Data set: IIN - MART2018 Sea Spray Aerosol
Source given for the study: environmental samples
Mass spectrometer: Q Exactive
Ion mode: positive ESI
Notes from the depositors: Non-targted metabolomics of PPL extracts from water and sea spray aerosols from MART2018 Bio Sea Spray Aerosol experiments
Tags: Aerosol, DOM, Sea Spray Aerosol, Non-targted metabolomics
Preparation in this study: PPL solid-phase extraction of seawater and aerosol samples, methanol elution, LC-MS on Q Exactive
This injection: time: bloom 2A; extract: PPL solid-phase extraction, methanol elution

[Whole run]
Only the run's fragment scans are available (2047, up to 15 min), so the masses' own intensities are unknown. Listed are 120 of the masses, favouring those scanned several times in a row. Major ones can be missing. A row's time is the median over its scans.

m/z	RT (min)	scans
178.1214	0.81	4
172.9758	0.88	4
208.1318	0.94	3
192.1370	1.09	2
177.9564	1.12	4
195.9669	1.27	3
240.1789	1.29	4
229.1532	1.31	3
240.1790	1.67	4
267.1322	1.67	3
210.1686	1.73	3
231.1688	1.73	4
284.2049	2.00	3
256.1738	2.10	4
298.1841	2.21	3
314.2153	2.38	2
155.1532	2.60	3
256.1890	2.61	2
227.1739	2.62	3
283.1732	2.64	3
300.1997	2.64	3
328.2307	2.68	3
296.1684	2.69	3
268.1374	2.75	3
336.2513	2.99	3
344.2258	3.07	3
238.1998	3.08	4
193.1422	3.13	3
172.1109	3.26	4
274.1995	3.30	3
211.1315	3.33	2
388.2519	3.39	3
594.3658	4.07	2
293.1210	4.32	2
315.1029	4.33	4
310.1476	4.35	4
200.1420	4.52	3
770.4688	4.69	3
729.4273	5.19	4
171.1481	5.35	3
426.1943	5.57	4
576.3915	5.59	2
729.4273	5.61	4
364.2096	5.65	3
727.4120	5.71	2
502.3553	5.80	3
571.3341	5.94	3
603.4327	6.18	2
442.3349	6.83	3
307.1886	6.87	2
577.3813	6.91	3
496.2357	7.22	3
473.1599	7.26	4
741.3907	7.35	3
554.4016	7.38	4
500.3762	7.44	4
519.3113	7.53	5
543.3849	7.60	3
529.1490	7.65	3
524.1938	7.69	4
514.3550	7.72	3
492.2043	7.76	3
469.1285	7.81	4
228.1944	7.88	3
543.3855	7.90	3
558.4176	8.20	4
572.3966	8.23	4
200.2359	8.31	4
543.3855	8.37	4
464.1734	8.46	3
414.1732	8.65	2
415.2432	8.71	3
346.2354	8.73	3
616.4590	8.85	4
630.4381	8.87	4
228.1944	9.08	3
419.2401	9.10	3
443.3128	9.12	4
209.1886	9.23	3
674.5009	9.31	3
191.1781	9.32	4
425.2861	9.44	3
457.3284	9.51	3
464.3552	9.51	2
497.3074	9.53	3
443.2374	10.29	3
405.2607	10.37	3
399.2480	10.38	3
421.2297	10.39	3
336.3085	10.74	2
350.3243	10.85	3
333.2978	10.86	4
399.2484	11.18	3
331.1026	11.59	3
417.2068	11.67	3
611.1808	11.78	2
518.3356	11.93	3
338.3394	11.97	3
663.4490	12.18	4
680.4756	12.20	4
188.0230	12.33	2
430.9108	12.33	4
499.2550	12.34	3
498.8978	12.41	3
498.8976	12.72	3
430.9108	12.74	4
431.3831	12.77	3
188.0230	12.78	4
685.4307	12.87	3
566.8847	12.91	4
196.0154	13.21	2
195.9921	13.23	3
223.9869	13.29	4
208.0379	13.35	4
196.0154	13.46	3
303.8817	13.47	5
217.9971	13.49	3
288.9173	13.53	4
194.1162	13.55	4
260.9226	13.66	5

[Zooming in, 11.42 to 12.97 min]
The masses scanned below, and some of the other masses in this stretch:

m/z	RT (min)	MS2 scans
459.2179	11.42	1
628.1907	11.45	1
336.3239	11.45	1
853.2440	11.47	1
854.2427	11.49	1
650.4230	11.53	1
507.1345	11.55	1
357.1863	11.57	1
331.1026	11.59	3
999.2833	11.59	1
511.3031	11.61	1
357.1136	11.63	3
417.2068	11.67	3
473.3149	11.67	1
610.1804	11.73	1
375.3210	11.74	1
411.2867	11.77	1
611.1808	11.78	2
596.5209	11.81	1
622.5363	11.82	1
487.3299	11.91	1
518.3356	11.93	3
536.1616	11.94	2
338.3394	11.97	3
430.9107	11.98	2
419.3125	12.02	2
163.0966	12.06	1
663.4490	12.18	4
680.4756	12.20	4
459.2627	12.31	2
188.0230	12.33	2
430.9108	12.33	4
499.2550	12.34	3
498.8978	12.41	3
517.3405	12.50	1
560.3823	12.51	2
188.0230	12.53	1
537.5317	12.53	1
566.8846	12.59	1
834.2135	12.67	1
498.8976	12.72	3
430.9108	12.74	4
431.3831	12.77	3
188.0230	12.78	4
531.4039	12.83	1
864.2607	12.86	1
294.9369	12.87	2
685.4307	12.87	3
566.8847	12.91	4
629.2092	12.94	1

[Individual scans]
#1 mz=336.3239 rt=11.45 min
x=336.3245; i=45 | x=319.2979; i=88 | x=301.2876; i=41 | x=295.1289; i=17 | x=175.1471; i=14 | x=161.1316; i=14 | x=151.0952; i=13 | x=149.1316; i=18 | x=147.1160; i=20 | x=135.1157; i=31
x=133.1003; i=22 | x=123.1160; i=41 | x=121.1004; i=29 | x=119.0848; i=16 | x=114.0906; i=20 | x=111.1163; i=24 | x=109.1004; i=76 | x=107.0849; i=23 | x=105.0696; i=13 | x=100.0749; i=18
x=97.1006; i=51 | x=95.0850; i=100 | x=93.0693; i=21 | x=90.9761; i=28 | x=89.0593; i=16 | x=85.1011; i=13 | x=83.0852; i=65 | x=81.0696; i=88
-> Likely formula C22H41NO ([M+H]+, ion C22H42NO+).

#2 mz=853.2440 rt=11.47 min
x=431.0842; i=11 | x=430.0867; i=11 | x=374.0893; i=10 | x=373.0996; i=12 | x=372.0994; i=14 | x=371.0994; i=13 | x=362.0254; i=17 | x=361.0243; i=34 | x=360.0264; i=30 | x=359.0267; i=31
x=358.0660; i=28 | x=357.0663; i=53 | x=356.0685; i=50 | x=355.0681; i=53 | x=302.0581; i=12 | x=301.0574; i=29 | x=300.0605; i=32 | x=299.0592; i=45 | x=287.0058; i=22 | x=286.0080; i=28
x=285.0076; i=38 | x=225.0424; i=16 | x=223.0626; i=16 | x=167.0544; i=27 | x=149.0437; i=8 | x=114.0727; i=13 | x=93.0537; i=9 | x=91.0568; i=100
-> Small ions: 149.0437 C5H9O5+, 93.0537 C3H9O3+.

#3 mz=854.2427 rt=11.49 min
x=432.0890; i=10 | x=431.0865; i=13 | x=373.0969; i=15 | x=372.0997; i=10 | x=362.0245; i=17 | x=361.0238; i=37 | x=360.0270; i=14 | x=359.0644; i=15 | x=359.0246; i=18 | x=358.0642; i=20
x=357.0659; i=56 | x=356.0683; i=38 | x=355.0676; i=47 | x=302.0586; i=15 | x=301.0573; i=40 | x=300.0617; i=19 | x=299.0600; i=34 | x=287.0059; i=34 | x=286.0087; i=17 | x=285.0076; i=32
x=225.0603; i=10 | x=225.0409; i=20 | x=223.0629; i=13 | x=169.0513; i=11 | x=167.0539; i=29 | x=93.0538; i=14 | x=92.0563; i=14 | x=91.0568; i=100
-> Small ions: 93.0538 C3H9O3+.

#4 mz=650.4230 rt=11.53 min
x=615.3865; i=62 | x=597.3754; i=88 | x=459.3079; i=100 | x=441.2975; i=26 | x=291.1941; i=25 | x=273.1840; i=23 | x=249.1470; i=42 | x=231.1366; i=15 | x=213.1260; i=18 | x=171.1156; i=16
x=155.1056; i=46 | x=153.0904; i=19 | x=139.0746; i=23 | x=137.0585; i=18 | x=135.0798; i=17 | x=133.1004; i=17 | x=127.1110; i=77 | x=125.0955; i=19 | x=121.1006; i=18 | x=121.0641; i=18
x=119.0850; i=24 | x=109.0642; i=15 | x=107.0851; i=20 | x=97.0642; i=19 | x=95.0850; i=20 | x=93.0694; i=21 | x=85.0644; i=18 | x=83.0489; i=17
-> Likely formula C36H56O9 ([M+NH4]+, ion C36H60NO9+).

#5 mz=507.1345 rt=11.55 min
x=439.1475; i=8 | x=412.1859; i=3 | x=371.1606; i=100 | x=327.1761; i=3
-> Candidate ion formulas, none certain: C28H28O5PS+ 0.17.

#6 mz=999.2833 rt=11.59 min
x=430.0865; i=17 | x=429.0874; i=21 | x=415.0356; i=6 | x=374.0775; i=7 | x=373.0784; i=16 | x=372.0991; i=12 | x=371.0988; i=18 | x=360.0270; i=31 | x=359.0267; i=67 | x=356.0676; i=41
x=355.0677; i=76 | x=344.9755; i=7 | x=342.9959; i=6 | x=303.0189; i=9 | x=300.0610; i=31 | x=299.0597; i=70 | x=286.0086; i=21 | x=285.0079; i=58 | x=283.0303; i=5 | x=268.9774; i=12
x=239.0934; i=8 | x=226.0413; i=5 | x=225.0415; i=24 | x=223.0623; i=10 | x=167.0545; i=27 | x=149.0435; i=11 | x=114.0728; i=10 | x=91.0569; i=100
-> Reads as siloxane background ion.

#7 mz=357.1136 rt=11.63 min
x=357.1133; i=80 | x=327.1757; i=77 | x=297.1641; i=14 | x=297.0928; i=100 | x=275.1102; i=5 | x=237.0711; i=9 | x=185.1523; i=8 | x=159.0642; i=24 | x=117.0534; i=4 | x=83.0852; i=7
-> Likely formula C14H22O9 ([M+Na]+, ion C14H22NaO9+).
Structure candidates for C14H22O9 [M+Na]+, most likely first: [2-acetyloxy-3-(2,3-diacetyloxypropoxy)propyl] acetate, CC(=O)OCC(COCC(COC(C)=O)OC(C)=O)OC(C)=O (37%) | CC(=O)OCC(COC(C)=O)OC(COC(C)=O)COC(C)=O (12%) | CC(=O)OCC(COC(C)=O)OCC(COC(C)=O)OC(C)=O (9%) | CC(=O)OC(OC(C)=O)C(C)OC(C)C(OC(C)=O)OC(C)=O (3%) | not listed (39%)

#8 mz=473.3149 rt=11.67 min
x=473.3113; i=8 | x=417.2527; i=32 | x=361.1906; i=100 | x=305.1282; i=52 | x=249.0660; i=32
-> Likely formula C29H45O3P ([M+H]+, ion C29H46O3P+). Likely class: Benzene and substituted derivatives.
Structure candidates for C29H45O3P [M+H]+, most likely first: CC(C)(C)c1ccc(OP(C)(=O)Oc2ccc(C(C)(C)C)cc2C(C)(C)C)c(C(C)(C)C)c1 (25%) | bis(2,4-ditert-butylphenyl) methyl phosphite, COP(Oc1ccc(C(C)(C)C)cc1C(C)(C)C)Oc1ccc(C(C)(C)C)cc1C(C)(C)C (14%) | Cc1cc(C(C)(C)C)c(OP(O)Oc2ccc(C(C)(C)C)cc2C(C)(C)C)c(C(C)(C)C)c1 (11%) | not listed (50%)

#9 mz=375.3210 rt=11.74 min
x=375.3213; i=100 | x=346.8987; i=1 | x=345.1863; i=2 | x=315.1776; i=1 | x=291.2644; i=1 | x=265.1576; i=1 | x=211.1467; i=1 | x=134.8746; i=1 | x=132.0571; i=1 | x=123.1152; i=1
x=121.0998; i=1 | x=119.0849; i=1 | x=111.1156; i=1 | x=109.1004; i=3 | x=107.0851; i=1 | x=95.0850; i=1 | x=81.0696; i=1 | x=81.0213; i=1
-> Small ions: 119.0849 C9H11+, 111.1156 C8H15+, 109.1004 C8H13+, 95.0850 C7H11+, 81.0696 C6H9+.

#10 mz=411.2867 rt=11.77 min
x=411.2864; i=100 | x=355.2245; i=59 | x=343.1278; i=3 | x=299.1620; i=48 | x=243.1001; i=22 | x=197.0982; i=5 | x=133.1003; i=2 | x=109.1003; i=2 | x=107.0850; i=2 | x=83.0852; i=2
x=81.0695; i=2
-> Composition C27H39O3+; not identified further.

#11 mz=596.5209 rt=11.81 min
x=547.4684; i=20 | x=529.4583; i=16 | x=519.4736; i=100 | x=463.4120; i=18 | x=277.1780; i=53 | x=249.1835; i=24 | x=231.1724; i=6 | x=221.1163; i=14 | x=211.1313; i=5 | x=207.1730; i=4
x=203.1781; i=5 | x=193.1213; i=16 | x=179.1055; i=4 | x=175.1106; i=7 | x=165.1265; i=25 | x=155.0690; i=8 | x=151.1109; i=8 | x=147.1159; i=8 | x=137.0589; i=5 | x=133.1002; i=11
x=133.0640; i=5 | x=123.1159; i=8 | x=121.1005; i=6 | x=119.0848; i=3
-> Likely formula C36H66O5 ([M+NH4]+, ion C36H70NO5+).

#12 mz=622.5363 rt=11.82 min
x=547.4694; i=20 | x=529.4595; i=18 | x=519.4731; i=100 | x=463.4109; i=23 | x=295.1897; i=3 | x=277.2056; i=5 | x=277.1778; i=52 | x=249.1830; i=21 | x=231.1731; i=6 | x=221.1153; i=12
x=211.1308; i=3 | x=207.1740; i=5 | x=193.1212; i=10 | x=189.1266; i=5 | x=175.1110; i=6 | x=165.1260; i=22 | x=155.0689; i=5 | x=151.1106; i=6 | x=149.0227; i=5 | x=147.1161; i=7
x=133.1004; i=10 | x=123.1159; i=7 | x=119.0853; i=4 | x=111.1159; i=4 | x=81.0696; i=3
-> Best ion formula, uncertain: C38H72NO5+.

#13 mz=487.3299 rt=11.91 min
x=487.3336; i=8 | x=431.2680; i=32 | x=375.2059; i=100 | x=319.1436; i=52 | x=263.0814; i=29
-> Likely formula C30H47O3P ([M+H]+, ion C30H48O3P+). Likely class: Benzene and substituted derivatives.
Structure candidates for C30H47O3P [M+H]+, most likely first: CCP(=O)(Oc1ccc(C(C)(C)C)cc1C(C)(C)C)Oc1ccc(C(C)(C)C)cc1C(C)(C)C (in silico) (8%) | bis(2,4-ditert-butyl-6-methylphenyl) hydrogen phosphite, Cc1cc(C(C)(C)C)cc(C(C)(C)C)c1OP(O)Oc1c(C)cc(C(C)(C)C)cc1C(C)(C)C (6%) | bis(2,4-ditert-butylphenyl) ethyl phosphite, CCOP(Oc1ccc(C(C)(C)C)cc1C(C)(C)C)Oc1ccc(C(C)(C)C)cc1C(C)(C)C (4%) | bis(2,6-ditert-butyl-4-methylphenyl) hydrogen phosphite, Cc1cc(C(C)(C)C)c(OP(O)Oc2c(C(C)(C)C)cc(C)cc2C(C)(C)C)c(C(C)(C)C)c1 (4%) | not listed (78%)

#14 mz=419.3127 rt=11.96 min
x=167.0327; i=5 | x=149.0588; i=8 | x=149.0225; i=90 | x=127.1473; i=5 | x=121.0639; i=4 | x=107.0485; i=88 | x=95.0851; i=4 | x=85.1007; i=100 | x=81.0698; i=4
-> Composition C26H43O4+; not identified further. Likely class: Benzene and substituted derivatives.

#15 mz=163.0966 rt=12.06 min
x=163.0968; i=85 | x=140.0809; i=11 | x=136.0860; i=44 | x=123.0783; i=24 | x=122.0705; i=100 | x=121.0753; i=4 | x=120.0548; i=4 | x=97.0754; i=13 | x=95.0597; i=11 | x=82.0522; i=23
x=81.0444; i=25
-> Composition C8H11N4+; not identified further.

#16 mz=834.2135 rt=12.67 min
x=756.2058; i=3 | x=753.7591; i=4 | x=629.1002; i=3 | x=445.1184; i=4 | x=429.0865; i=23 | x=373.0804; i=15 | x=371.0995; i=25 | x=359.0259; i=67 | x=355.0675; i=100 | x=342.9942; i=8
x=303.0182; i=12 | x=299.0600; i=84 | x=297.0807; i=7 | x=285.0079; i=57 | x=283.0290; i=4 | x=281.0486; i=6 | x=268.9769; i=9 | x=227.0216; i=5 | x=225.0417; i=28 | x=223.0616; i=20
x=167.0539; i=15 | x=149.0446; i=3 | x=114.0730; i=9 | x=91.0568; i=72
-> Reads as siloxane background ion.

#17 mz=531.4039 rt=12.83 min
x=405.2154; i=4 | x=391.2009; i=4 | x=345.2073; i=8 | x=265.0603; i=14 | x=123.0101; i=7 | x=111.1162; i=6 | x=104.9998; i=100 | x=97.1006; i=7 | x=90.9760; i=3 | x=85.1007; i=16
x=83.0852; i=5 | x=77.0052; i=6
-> Likely formula C30H58O5S ([M+H]+, ion C30H59O5S+).
Structure candidates for C30H58O5S [M+H]+, most likely first: Didodecyl 3,3'-sulphinylbispropionate, CCCCCCCCCCCCOC(=O)CC[S+]([O-])CCC(=O)OCCCCCCCCCCCC (44%) | CCCCCCCCCCCCOC(=O)CCSCCC(=O)OCCCCCCC(O)CCCCC (4%) | CCCCCCCCCCCCOC(=O)CCSCC(O)C(=O)OCCCCCCCCCCCC (3%) | CCCCCCCCCCCCOC(=O)CCSCCC(=O)OCCCCCCCCCCCCO (in silico) (3%) | not listed (46%)

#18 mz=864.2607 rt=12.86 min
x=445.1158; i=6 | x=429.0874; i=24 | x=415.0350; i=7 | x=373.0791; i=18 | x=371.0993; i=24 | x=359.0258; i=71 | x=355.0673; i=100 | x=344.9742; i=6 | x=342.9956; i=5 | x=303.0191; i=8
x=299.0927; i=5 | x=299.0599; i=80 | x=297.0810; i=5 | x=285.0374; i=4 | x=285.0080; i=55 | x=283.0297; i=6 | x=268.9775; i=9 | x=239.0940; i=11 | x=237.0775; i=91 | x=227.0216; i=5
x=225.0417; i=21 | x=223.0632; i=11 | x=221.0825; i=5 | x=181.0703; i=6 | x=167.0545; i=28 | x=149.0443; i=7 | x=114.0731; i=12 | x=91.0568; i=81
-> Reads as siloxane background ion.

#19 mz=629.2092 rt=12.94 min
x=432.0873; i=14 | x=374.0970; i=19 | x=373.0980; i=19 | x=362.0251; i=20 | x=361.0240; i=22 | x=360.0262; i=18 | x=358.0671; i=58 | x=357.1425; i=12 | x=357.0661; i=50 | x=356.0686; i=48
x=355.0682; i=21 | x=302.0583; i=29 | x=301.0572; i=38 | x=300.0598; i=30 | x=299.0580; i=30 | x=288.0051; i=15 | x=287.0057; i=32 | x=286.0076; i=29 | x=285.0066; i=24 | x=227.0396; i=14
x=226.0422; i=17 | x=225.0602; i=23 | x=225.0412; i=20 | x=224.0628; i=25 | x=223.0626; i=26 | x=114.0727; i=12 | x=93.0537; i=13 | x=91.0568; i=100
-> Small ions: 93.0537 C3H9O3+.

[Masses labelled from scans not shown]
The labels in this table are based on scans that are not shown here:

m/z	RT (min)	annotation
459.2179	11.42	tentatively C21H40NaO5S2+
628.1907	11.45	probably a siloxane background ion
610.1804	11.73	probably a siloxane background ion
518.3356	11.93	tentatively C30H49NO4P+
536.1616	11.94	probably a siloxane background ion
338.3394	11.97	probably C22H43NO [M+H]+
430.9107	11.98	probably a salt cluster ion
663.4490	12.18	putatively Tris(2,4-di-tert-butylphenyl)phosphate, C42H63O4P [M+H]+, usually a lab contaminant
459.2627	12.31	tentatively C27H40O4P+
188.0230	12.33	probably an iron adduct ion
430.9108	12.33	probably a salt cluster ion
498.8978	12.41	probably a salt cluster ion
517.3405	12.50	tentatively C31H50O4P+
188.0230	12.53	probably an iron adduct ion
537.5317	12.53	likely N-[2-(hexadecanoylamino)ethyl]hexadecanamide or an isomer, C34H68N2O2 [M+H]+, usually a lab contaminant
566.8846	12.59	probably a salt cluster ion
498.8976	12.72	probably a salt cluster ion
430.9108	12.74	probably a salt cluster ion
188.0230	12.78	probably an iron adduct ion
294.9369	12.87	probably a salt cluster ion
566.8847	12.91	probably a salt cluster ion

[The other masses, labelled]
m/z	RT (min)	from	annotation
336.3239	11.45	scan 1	probably C22H41NO [M+H]+
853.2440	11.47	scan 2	unassigned
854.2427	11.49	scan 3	unassigned
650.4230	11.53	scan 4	probably C36H56O9 [M+NH4]+
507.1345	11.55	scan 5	unassigned
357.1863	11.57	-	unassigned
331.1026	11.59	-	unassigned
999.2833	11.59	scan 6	probably a siloxane background ion
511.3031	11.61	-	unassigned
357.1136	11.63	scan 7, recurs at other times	probably C14H22O9 [M+Na]+ (perhaps background, or a peak's tail)
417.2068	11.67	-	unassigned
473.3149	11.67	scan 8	probably C29H45O3P [M+H]+
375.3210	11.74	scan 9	unassigned
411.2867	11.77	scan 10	C27H39O3+
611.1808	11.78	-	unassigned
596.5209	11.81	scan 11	probably C36H66O5 [M+NH4]+
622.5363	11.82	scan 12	tentatively C38H72NO5+
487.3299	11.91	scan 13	probably C30H47O3P [M+H]+
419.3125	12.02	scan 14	C26H43O4+
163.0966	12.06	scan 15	C8H11N4+
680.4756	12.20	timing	probably [M+NH4]+ of the molecule that gives 663.4490 (putatively Tris(2,4-di-tert-butylphenyl)phosphate), usually a lab contaminant
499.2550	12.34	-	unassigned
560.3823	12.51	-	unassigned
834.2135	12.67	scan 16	probably a siloxane background ion
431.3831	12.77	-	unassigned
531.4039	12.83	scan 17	probably C30H58O5S [M+H]+
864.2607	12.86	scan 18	probably a siloxane background ion
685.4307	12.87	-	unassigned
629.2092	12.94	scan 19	unassigned

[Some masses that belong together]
- At 12.18 min, 2 masses probably come from one molecule, putatively Tris(2,4-di-tert-butylphenyl)phosphate (C42H63O4P), usually a lab contaminant: 663.4490 [M+H]+ and 680.4756 [M+NH4]+.